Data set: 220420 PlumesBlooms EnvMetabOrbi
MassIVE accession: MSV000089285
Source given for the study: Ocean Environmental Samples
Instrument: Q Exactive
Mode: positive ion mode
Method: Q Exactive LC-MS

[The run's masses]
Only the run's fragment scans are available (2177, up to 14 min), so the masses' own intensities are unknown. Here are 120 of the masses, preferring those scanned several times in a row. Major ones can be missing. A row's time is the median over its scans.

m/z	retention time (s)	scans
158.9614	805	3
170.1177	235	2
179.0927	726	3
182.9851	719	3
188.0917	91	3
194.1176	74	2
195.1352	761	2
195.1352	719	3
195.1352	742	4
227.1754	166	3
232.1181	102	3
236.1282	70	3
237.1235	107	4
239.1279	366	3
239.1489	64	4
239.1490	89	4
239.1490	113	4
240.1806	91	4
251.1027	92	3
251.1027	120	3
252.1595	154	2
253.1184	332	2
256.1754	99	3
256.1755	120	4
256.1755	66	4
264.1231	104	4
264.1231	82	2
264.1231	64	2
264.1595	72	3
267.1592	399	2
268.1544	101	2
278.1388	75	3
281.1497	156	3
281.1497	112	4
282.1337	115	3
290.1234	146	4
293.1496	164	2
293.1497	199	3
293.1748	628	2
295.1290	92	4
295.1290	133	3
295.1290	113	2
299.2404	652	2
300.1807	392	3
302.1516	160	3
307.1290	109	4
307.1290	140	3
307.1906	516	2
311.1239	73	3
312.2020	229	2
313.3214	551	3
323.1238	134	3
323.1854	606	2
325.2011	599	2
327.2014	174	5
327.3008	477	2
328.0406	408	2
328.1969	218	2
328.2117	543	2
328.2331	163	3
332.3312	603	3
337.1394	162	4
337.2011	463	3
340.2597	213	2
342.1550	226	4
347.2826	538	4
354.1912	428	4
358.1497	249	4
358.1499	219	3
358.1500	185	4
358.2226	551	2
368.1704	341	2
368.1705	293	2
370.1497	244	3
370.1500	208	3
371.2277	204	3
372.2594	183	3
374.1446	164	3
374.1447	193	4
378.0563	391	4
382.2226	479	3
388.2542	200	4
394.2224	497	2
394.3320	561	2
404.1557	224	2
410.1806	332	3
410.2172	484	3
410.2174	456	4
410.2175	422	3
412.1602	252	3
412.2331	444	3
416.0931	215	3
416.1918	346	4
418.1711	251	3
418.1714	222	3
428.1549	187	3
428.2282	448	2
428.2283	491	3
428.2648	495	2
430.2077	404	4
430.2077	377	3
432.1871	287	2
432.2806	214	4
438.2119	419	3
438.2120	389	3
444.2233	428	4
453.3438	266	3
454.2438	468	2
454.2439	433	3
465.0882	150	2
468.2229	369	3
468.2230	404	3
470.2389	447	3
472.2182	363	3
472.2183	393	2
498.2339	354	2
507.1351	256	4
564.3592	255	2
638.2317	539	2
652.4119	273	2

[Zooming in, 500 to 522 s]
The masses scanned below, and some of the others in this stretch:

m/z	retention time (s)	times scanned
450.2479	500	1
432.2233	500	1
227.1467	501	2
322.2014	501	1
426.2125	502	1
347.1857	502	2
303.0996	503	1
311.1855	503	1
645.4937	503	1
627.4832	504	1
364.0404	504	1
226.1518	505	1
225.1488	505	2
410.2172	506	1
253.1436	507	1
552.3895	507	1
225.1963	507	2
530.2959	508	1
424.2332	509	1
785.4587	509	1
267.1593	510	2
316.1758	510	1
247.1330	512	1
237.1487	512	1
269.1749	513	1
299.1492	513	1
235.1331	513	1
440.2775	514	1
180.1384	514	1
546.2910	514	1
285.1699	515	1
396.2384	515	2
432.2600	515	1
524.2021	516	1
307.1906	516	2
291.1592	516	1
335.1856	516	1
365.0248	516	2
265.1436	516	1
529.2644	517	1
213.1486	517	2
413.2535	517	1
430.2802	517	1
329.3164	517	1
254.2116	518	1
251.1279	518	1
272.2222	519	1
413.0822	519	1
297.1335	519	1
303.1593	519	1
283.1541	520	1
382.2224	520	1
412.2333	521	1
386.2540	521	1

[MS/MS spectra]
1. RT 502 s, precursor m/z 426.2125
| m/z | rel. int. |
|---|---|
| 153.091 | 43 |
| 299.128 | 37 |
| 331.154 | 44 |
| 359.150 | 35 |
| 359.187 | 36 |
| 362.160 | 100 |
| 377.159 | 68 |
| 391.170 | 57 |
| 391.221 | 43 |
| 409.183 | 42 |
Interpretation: Composition C21H32NO8+; not identified further.
Peak assignments:
m/z 153.091 C9H13O2+
m/z 299.128 C18H19O4+
m/z 331.154 C19H23O5+
m/z 359.150 C20H23O6+
m/z 362.160 C19H24NO6+
m/z 377.159 C20H25O7+

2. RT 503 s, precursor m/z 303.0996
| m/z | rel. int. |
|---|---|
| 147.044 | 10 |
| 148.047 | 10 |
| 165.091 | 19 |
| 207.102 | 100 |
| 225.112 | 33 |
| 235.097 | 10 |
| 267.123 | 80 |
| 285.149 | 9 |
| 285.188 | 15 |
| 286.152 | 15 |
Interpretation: Best ion formula, uncertain: C15H20KO4+. Another ion of the same compound would help confirm this.
Peak assignments:
m/z 147.044 C9H7O2+ (loss of C6H13KO2)
m/z 165.091 C10H13O2+ (loss of C5H7KO2)
m/z 207.102 C12H15O3+ (loss of C3H5KO)
m/z 225.112 C12H17O4+ (loss of C3H3K)
m/z 235.097 C13H15O4+ (loss of C2H5K)

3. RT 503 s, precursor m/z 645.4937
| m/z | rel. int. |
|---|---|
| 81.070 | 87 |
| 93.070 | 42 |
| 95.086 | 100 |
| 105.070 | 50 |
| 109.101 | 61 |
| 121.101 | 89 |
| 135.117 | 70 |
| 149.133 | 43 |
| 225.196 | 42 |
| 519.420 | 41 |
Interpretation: Best ion formula, uncertain: C36H69O9+. Another ion of the same compound would help confirm this.
Peak assignments:
m/z 81.070 C6H9+
m/z 93.070 C7H9+
m/z 95.086 C7H11+
m/z 105.070 C8H9+
m/z 109.101 C8H13+
m/z 121.101 C9H13+
m/z 135.117 C10H15+
m/z 149.133 C11H17+

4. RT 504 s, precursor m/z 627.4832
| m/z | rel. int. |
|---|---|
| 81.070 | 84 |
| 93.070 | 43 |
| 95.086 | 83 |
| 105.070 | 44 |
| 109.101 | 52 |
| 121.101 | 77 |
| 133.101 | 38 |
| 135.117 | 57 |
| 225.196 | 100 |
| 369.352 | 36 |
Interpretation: C36H67O8+; most likely C36H66O8 as [M+H]+. No structure assigned. A better scan would help confirm this.
Peak assignments:
m/z 81.070 C6H9+
m/z 93.070 C7H9+
m/z 95.086 C7H11+
m/z 105.070 C8H9+
m/z 109.101 C8H13+
m/z 121.101 C9H13+
m/z 133.101 C10H13+
m/z 135.117 C10H15+

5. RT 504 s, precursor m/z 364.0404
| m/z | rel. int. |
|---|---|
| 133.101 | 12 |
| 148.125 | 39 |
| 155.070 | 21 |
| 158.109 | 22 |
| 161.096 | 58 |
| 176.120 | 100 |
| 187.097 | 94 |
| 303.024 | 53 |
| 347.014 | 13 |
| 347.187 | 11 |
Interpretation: Mass differences fit NH3 to 347.014. By mass alone: 155.070 C8H11O3+, 133.101 C10H13+. Formula: undetermined. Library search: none.

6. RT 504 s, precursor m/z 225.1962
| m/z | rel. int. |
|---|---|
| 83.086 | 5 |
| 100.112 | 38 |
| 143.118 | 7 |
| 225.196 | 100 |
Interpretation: Best structure, with high confidence: Dicyclohexylurea, O=C(NC1CCCCC1)NC1CCCCC1 (C13H24N2O, [M+H]+).
Peak assignments:
m/z 83.086 C6H11+ (loss of C7H14N2O)
m/z 100.112 C6H14N+ (loss of C7H11NO)
m/z 143.118 C7H15N2O+ (loss of C6H10)
m/z 225.196 C13H25N2O+ (precursor)
Candidates for C13H24N2O [M+H]+, with the chance of each:
Dicyclohexylurea, O=C(NC1CCCCC1)NC1CCCCC1, p=98%
something else, p=2%

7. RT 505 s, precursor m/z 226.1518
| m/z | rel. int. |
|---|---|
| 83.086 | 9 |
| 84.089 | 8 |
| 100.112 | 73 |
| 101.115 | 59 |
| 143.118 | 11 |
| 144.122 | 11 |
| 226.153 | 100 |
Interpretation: Composition C13H21O3+; not identified further. What was isolated is the M+1 isotope of that ion.

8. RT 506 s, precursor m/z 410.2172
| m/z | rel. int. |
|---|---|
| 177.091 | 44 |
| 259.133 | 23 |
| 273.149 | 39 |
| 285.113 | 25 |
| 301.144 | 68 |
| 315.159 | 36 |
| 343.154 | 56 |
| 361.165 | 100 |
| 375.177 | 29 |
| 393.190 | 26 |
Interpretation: C21H32NO7+; most likely C21H28O7 as [M+NH4]+. No structure assigned.
Peak assignments:
m/z 177.091 C11H13O2+
m/z 259.133 C16H19O3+ (loss of C5H13NO4)
m/z 273.149 C17H21O3+ (loss of C4H11NO4)
m/z 301.144 C18H21O4+
m/z 315.159 C19H23O4+
m/z 343.154 C20H23O5+
m/z 361.165 C20H25O6+

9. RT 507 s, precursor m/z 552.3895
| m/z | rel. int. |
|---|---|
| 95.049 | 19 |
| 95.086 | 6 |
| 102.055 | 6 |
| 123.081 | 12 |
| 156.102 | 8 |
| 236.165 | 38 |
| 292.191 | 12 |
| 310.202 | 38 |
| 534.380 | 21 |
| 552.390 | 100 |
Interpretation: Composition C31H54NO7+; not identified further.
Peak assignments:
m/z 95.049 C6H7O+
m/z 95.086 C7H11+
m/z 102.055 C4H8NO2+
m/z 123.081 C8H11O+
m/z 156.102 C8H14NO2+
m/z 236.165 C14H22NO2+
m/z 292.191 C17H26NO3+
m/z 310.202 C17H28NO4+
m/z 534.380 C31H52NO6+ (loss of H2O)
m/z 552.390 C31H54NO7+ (precursor)

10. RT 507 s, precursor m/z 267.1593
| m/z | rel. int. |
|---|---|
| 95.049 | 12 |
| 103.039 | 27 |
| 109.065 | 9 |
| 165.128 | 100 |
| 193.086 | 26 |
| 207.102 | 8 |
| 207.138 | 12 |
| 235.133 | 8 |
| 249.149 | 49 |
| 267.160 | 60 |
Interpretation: Composition C15H23O4+; not identified further.
Peak assignments:
m/z 95.049 C6H7O+ (loss of C9H16O3)
m/z 103.039 C4H7O3+ (loss of C11H16O)
m/z 109.065 C7H9O+ (loss of C8H14O3)
m/z 165.128 C11H17O+ (loss of C4H6O3)
m/z 193.086 C11H13O3+ (loss of C4H10O)
m/z 207.102 C12H15O3+ (loss of C3H8O)
m/z 207.138 C13H19O2+ (loss of C2H4O2)
m/z 235.133 C14H19O3+ (loss of CH4O)
m/z 249.149 C15H21O3+ (loss of H2O)
m/z 267.160 C15H23O4+ (precursor)

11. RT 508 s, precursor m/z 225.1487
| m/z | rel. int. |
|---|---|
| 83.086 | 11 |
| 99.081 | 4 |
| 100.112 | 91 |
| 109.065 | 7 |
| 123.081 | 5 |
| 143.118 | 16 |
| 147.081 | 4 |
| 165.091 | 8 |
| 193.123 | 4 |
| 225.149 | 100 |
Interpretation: C13H21O3+; most likely C13H20O3 as [M+H]+. No structure assigned.

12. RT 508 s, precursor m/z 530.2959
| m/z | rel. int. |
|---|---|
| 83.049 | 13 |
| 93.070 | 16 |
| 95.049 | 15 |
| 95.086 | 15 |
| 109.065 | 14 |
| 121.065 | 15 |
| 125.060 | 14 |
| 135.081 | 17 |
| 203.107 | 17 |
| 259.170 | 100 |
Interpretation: Best ion formula, uncertain: C26H44NO10+.
Peak assignments:
m/z 83.049 C5H7O+
m/z 93.070 C7H9+
m/z 95.049 C6H7O+
m/z 95.086 C7H11+
m/z 109.065 C7H9O+
m/z 121.065 C8H9O+
m/z 125.060 C7H9O2+
m/z 135.081 C9H11O+
m/z 203.107 C13H15O2+
m/z 259.170 C17H23O2+

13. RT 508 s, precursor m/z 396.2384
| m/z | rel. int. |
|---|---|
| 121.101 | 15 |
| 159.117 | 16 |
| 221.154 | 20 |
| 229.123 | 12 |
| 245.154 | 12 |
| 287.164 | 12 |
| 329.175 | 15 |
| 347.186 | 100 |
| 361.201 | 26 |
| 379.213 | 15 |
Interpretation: C21H34NO6+; most likely C21H30O6 as [M+NH4]+. No structure assigned.
Peak assignments:
m/z 121.101 C9H13+
m/z 159.117 C12H15+
m/z 221.154 C14H21O2+ (loss of C7H13NO4)
m/z 245.154 C16H21O2+ (loss of C5H13NO4)
m/z 287.164 C18H23O3+
m/z 329.175 C20H25O4+
m/z 347.186 C20H27O5+
m/z 361.201 C21H29O5+ (loss of H2O + NH3)

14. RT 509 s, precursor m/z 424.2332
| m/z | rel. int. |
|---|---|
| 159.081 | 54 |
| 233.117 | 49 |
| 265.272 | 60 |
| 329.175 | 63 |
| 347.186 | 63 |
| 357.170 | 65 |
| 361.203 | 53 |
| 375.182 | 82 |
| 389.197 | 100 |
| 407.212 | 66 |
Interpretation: C22H34NO7+; most likely C22H30O7 as [M+NH4]+. No structure assigned.
Peak assignments:
m/z 159.081 C11H11O+
m/z 233.117 C14H17O3+ (loss of C8H17NO4)
m/z 329.175 C20H25O4+
m/z 347.186 C20H27O5+ (loss of C2H7NO2)
m/z 357.170 C21H25O5+

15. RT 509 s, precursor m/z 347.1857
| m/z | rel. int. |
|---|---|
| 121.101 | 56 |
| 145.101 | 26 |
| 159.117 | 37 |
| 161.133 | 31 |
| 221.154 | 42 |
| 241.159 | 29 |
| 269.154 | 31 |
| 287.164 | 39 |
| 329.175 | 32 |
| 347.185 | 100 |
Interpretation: Composition C20H27O5+; not identified further.
Peak assignments:
m/z 121.101 C9H13+
m/z 145.101 C11H13+
m/z 159.117 C12H15+ (loss of C8H12O5)
m/z 161.133 C12H17+ (loss of C8H10O5)
m/z 221.154 C14H21O2+ (loss of C6H6O3)
m/z 241.159 C17H21O+ (loss of C3H6O4)
m/z 269.154 C18H21O2+ (loss of C2H6O3)
m/z 287.164 C18H23O3+ (loss of C2H4O2)
m/z 329.175 C20H25O4+ (loss of H2O)
m/z 347.185 C20H27O5+ (precursor)

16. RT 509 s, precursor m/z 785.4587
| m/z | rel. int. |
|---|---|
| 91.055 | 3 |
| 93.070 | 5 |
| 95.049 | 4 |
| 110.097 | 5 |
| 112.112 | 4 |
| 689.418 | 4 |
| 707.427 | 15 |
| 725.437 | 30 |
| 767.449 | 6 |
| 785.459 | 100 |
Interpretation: Mass differences fit H2O to 767.449, C2H4O2 to 725.437. By mass alone: 112.112 C7H14N+, 110.097 C7H12N+, 95.049 C6H7O+, 93.070 C7H9+, 91.055 C7H7+. Formula: undetermined. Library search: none.

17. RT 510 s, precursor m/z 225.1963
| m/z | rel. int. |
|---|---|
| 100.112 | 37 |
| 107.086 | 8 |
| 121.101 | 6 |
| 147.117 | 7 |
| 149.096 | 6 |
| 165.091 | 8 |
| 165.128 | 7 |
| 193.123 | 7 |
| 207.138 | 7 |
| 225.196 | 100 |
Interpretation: Tentatively Dicyclohexylurea, O=C(NC1CCCCC1)NC1CCCCC1 (C13H24N2O, [M+H]+).
Peak assignments:
m/z 100.112 C6H14N+ (loss of C7H11NO)
m/z 107.086 C8H11+ (loss of C5H14N2O)
m/z 121.101 C9H13+ (loss of C4H12N2O)
m/z 147.117 C11H15+
m/z 165.128 C11H17O+ (loss of C2H8N2)
m/z 225.196 C13H25N2O+ (precursor)
Candidates for C13H24N2O [M+H]+, with the chance of each:
Dicyclohexylurea, O=C(NC1CCCCC1)NC1CCCCC1, p=70%
something else, p=30%

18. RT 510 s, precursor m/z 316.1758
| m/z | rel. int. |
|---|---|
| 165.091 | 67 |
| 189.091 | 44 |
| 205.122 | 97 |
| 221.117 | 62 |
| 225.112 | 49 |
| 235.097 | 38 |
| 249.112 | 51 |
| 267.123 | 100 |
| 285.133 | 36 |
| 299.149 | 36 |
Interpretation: C15H26NO6+; most likely C15H22O6 as [M+NH4]+. No structure assigned.
Peak assignments:
m/z 165.091 C10H13O2+ (loss of C5H13NO4)
m/z 189.091 C12H13O2+
m/z 205.122 C13H17O2+
m/z 221.117 C13H17O3+
m/z 225.112 C12H17O4+ (loss of C3H9NO2)
m/z 235.097 C13H15O4+
m/z 249.112 C14H17O4+
m/z 267.123 C14H19O5+
m/z 285.133 C14H21O6+ (loss of CH5N)
m/z 299.149 C15H23O6+ (loss of NH3)

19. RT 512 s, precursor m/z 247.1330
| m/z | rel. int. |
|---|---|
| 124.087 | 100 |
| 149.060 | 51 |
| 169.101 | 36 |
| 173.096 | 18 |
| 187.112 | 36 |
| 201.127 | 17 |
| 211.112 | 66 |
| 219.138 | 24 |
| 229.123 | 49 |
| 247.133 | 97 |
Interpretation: Composition C15H19O3+; not identified further.
Peak assignments:
m/z 149.060 C9H9O2+ (loss of C6H10O)
m/z 169.101 C13H13+ (loss of C2H6O3)
m/z 173.096 C12H13O+ (loss of C3H6O2)
m/z 187.112 C13H15O+ (loss of C2H4O2)
m/z 201.127 C14H17O+ (loss of CH2O2)
m/z 211.112 C15H15O+ (loss of 2 H2O)
m/z 219.138 C14H19O2+ (loss of CO)
m/z 229.123 C15H17O2+ (loss of H2O)
m/z 247.133 C15H19O3+ (precursor)

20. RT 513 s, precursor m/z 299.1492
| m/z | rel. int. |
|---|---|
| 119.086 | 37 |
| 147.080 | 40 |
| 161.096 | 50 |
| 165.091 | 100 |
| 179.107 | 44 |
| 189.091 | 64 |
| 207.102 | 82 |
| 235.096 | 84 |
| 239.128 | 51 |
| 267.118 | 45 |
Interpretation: Appears at about the same time as scan 18, and together they fit one molecule, C15H22O6, as [M+NH4]+ there and [M+H]+ here. The ion is then C15H23O6+.
Peak assignments:
m/z 119.086 C9H11+ (loss of C6H12O6)
m/z 147.080 C10H11O+ (loss of C5H12O5)
m/z 161.096 C11H13O+ (loss of C4H10O5)
m/z 165.091 C10H13O2+ (loss of C5H10O4)
m/z 179.107 C11H15O2+ (loss of C4H8O4)
m/z 189.091 C12H13O2+
m/z 207.102 C12H15O3+ (loss of C3H8O3)
m/z 235.096 C13H15O4+
m/z 239.128 C13H19O4+ (loss of C2H4O2)

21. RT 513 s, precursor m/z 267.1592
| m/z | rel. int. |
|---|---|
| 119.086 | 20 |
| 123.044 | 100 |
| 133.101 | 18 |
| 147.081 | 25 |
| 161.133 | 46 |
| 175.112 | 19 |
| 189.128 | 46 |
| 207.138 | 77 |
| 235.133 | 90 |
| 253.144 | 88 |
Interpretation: Composition C15H23O4+; not identified further.
Peak assignments:
m/z 119.086 C9H11+ (loss of C6H12O4)
m/z 123.044 C7H7O2+ (loss of C8H16O2)
m/z 133.101 C10H13+ (loss of C5H10O4)
m/z 147.081 C10H11O+ (loss of C5H12O3)
m/z 161.133 C12H17+ (loss of C3H6O4)
m/z 175.112 C12H15O+ (loss of C3H8O3)
m/z 189.128 C13H17O+ (loss of C2H6O3)
m/z 207.138 C13H19O2+ (loss of C2H4O2)
m/z 235.133 C14H19O3+ (loss of CH4O)
m/z 253.144 C14H21O4+ (loss of CH2)

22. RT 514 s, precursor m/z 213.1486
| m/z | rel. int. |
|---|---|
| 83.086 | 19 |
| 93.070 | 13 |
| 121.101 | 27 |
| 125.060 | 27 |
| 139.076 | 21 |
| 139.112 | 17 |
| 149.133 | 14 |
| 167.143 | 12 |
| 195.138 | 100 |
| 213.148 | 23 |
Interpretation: C12H21O3+; most likely C12H20O3 as [M+H]+. No structure assigned.
Peak assignments:
m/z 83.086 C6H11+ (loss of C6H10O3)
m/z 93.070 C7H9+ (loss of C5H12O3)
m/z 121.101 C9H13+ (loss of C3H8O3)
m/z 125.060 C7H9O2+ (loss of C5H12O)
m/z 139.076 C8H11O2+ (loss of C4H10O)
m/z 139.112 C9H15O+ (loss of C3H6O2)
m/z 149.133 C11H17+ (loss of CH2O2 + H2O)
m/z 167.143 C11H19O+ (loss of CH2O2)
m/z 195.138 C12H19O2+ (loss of H2O)
m/z 213.148 C12H21O3+ (precursor)

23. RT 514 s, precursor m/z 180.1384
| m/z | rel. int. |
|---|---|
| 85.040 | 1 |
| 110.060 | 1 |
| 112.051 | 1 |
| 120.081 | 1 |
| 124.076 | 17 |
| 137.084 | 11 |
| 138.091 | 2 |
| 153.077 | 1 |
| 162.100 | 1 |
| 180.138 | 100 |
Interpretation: Composition C11H18NO+; not identified further.
Peak assignments:
m/z 110.060 C6H8NO+ (loss of C5H10)
m/z 120.081 C8H10N+ (loss of C3H8O)
m/z 124.076 C7H10NO+ (loss of C4H8)
m/z 137.084 C8H11NO+•
m/z 138.091 C8H12NO+ (loss of C3H6)
m/z 180.138 C11H18NO+ (precursor)

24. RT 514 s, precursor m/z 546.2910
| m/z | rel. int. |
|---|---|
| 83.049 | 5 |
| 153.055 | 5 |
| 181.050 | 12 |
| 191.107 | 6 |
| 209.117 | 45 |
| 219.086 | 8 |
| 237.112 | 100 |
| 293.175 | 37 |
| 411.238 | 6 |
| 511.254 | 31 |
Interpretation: Best ion formula, uncertain: C26H44NO11+.
Peak assignments:
m/z 83.049 C5H7O+
m/z 153.055 C8H9O3+
m/z 181.050 C9H9O4+
m/z 191.107 C12H15O2+
m/z 209.117 C12H17O3+
m/z 219.086 C9H15O6+
m/z 237.112 C13H17O4+
m/z 293.175 C17H25O4+
m/z 411.238 C22H35O7+ (loss of C4H9NO4)
m/z 511.254 C26H39O10+ (loss of H2O + NH3)

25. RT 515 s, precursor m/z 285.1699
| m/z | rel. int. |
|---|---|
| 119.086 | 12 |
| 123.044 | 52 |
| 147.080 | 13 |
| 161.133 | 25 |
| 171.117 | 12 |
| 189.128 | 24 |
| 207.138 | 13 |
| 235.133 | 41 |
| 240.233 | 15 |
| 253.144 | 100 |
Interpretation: C15H25O5+; most likely C15H24O5 as [M+H]+. No structure assigned.
Peak assignments:
m/z 119.086 C9H11+ (loss of C6H14O5)
m/z 123.044 C7H7O2+ (loss of C8H18O3)
m/z 147.080 C10H11O+
m/z 161.133 C12H17+ (loss of C3H8O5)
m/z 171.117 C13H15+
m/z 189.128 C13H17O+
m/z 207.138 C13H19O2+ (loss of C2H6O3)
m/z 235.133 C14H19O3+
m/z 253.144 C14H21O4+ (loss of CH4O)

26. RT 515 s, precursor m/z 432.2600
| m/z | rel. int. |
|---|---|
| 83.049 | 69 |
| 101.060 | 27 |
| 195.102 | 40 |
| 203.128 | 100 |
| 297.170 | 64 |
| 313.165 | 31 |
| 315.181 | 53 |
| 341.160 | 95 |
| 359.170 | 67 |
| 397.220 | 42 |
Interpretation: C21H38NO8+; most likely C21H34O8 as [M+NH4]+. No structure assigned.
Peak assignments:
m/z 83.049 C5H7O+
m/z 101.060 C5H9O2+
m/z 195.102 C11H15O3+
m/z 203.128 C10H19O4+
m/z 297.170 C16H25O5+ (loss of C5H13NO3)
m/z 313.165 C16H25O6+ (loss of C5H13NO2)
m/z 315.181 C16H27O6+ (loss of C5H11NO2)
m/z 359.170 C17H27O8+ (loss of C4H11N)

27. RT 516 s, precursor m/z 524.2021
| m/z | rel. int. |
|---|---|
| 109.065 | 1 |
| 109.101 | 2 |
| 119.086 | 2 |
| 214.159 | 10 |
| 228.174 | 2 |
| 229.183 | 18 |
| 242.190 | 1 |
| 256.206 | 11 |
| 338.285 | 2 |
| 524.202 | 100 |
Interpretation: By mass alone: 119.086 C9H11+, 109.101 C8H13+, 109.065 C7H9O+. Formula: undetermined. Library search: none.

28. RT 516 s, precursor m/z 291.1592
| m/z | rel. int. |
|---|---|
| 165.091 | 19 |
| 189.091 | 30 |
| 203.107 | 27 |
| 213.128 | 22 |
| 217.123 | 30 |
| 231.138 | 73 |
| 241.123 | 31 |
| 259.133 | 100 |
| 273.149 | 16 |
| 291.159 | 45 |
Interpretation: Composition C17H23O4+; not identified further.
Peak assignments:
m/z 165.091 C10H13O2+ (loss of C7H10O2)
m/z 189.091 C12H13O2+ (loss of C5H10O2)
m/z 203.107 C13H15O2+ (loss of C4H8O2)
m/z 213.128 C15H17O+ (loss of C2H6O3)
m/z 217.123 C14H17O2+ (loss of C3H6O2)
m/z 231.138 C15H19O2+ (loss of C2H4O2)
m/z 241.123 C16H17O2+
m/z 259.133 C16H19O3+ (loss of CH4O)
m/z 273.149 C17H21O3+ (loss of H2O)
m/z 291.159 C17H23O4+ (precursor)

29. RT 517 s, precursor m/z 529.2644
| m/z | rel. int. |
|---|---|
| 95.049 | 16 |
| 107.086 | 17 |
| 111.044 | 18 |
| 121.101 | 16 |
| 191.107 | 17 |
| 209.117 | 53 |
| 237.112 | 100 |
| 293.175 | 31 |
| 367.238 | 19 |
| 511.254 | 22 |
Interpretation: Composition C26H41O11+; not identified further.
Peak assignments:
m/z 95.049 C6H7O+
m/z 107.086 C8H11+
m/z 111.044 C6H7O2+
m/z 121.101 C9H13+
m/z 191.107 C12H15O2+
m/z 209.117 C12H17O3+
m/z 237.112 C13H17O4+
m/z 293.175 C17H25O4+
m/z 511.254 C26H39O10+ (loss of H2O)

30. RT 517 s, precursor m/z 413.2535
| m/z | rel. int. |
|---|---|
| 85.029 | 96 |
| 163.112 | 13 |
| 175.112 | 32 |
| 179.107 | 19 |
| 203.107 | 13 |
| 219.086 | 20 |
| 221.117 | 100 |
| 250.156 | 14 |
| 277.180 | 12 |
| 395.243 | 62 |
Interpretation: Best ion formula, uncertain: C22H37O7+.
Peak assignments:
m/z 85.029 C4H5O2+
m/z 163.112 C11H15O+
m/z 175.112 C12H15O+
m/z 179.107 C11H15O2+
m/z 203.107 C13H15O2+
m/z 219.086 C9H15O6+ (loss of C13H22O)
m/z 221.117 C13H17O3+ (loss of C9H20O4)
m/z 250.156 C15H22O3+•
m/z 277.180 C17H25O3+ (loss of C5H12O4)
m/z 395.243 C22H35O6+ (loss of H2O)

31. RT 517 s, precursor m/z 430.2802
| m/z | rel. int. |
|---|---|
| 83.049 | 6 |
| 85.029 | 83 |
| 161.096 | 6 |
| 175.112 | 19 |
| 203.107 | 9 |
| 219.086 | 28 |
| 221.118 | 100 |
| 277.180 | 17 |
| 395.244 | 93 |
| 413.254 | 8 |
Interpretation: Composition C22H40NO7+; not identified further.
Peak assignments:
m/z 83.049 C5H7O+
m/z 85.029 C4H5O2+
m/z 161.096 C11H13O+
m/z 175.112 C12H15O+
m/z 203.107 C13H15O2+
m/z 219.086 C9H15O6+
m/z 221.118 C13H17O3+
m/z 395.244 C22H35O6+ (loss of H2O + NH3)
m/z 413.254 C22H37O7+ (loss of NH3)

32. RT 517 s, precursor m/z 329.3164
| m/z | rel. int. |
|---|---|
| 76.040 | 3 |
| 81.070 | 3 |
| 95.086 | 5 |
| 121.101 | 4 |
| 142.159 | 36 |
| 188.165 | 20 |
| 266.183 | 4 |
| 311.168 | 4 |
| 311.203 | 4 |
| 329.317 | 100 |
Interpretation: C19H41N2O2+; most likely C19H40N2O2 as [M+H]+. No structure assigned.
Peak assignments:
m/z 76.040 C2H6NO2+
m/z 81.070 C6H9+
m/z 95.086 C7H11+
m/z 121.101 C9H13+
m/z 142.159 C9H20N+ (loss of C10H21NO2)
m/z 188.165 C10H22NO2+ (loss of C9H19N)
m/z 329.317 C19H41N2O2+ (precursor)

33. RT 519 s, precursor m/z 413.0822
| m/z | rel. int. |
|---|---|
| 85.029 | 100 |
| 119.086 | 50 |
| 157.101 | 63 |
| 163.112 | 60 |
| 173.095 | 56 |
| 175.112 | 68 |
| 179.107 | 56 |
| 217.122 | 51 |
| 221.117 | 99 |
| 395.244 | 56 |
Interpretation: By mass alone: 163.112 C11H15O+, 157.101 C12H13+, 119.086 C9H11+, 85.029 C4H5O2+. Tentative formulas, best first: C16H17N2O11+ 0.10. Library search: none.

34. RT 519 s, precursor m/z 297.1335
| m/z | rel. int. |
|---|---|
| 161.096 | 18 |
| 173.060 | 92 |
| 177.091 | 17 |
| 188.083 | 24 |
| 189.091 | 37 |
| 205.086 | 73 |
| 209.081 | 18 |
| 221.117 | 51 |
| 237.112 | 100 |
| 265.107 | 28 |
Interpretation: C15H21O6+; most likely C15H20O6 as [M+H]+. No structure assigned.
Peak assignments:
m/z 161.096 C11H13O+ (loss of C4H8O5)
m/z 177.091 C11H13O2+ (loss of C4H8O4)
m/z 188.083 C12H12O2+•
m/z 189.091 C12H13O2+ (loss of C3H8O4)
m/z 205.086 C12H13O3+ (loss of C3H8O3)
m/z 209.081 C11H13O4+ (loss of C4H8O2)
m/z 221.117 C13H17O3+ (loss of C2H4O3)
m/z 237.112 C13H17O4+ (loss of C2H4O2)
m/z 265.107 C14H17O5+ (loss of CH4O)

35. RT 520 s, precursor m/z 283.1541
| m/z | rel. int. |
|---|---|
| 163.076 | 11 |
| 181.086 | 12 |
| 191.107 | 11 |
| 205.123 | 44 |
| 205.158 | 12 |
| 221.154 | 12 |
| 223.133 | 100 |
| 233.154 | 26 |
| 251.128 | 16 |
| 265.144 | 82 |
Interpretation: C15H23O5+; most likely C15H22O5 as [M+H]+. No structure assigned.
Peak assignments:
m/z 163.076 C10H11O2+ (loss of C5H12O3)
m/z 181.086 C10H13O3+ (loss of C5H10O2)
m/z 191.107 C12H15O2+ (loss of C3H8O3)
m/z 205.123 C13H17O2+ (loss of C2H6O3)
m/z 205.158 C14H21O+ (loss of CH2O4)
m/z 221.154 C14H21O2+ (loss of CH2O3)
m/z 223.133 C13H19O3+ (loss of C2H4O2)
m/z 251.128 C14H19O4+ (loss of CH4O)
m/z 265.144 C15H21O4+ (loss of H2O)
Candidates for C15H22O5 [M+H]+, with the chance of each:
COC(=O)CC12C=CC3(OO1)C(C)(C)CCCC3(C)O2, p=4%
artemisinin, CC1CCC2C(C)C(=O)OC3OC4(C)CCC1C32OO4, p=4%
CCCCC1=CCC(CCC(=O)OC)(C(=O)OC)C1=O, p=3%
3,4-dimethyl-5-carboxyethyl-2-furanhexanoic acid, Cc1c(CCCCCC(=O)O)oc(CCC(=O)O)c1C, p=3%
something else, p=86%

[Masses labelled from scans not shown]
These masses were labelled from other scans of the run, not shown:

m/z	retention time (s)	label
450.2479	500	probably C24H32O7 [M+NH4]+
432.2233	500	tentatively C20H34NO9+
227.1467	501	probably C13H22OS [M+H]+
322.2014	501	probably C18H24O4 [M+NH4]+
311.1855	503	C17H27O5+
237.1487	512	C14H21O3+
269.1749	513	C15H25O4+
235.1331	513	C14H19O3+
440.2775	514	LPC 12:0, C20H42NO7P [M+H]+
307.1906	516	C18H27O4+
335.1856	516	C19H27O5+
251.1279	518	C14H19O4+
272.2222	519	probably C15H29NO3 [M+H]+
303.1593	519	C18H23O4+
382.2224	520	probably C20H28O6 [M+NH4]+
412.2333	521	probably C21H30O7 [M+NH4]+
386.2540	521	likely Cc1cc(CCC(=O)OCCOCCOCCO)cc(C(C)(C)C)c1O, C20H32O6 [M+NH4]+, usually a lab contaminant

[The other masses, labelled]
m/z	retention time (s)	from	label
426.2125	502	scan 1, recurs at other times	C21H32NO8+ (perhaps background, or a peak's tail)
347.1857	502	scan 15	C20H27O5+
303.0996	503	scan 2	tentatively C15H20KO4+
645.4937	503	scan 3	tentatively C36H69O9+
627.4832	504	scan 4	probably C36H66O8 [M+H]+
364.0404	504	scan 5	unknown
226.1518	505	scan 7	perhaps an isotope peak of C13H21O3+
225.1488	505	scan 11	probably C13H20O3 [M+H]+
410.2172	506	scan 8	probably C21H28O7 [M+NH4]+
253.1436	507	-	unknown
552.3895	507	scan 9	C31H54NO7+
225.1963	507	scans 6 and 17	Dicyclohexylurea, C13H24N2O [M+H]+, usually a lab contaminant
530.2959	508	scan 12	tentatively C26H44NO10+
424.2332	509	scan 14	probably C22H30O7 [M+NH4]+
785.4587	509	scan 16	unknown
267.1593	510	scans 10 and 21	C15H23O4+
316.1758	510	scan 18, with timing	probably [M+NH4]+ of the molecule that gives 299.1492 (C15H22O6)
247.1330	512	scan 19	C15H19O3+
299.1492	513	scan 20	probably C15H22O6 [M+H]+
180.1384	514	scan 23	C11H18NO+
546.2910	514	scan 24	tentatively C26H44NO11+
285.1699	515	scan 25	probably C15H24O5 [M+H]+
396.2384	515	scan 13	probably C21H30O6 [M+NH4]+
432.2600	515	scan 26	probably C21H34O8 [M+NH4]+
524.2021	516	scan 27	unknown
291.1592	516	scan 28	C17H23O4+
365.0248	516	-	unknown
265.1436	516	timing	probably [M+H-H2O]+ of the molecule that gives 283.1541 (C15H22O5)
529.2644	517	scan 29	C26H41O11+
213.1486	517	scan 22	probably C12H20O3 [M+H]+
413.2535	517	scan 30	tentatively C22H37O7+
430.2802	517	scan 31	C22H40NO7+
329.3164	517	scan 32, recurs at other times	probably C19H40N2O2 [M+H]+ (perhaps background, or a peak's tail)
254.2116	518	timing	probably [M+H-H2O]+ of the molecule that gives 272.2222 (C15H29NO3)
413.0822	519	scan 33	unknown
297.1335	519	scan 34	probably C15H20O6 [M+H]+
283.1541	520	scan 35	probably C15H22O5 [M+H]+

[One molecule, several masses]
- At 513 s, 2 masses probably come from one molecule, C15H22O6: 299.1492 [M+H]+ and 316.1758 [M+NH4]+.
- At 519 s, 2 masses probably come from one molecule, C15H29NO3: 272.2222 [M+H]+ and 254.2116 [M+H-H2O]+.
- At 520 s, 2 masses probably come from one molecule, C15H22O5: 283.1541 [M+H]+ and 265.1436 [M+H-H2O]+.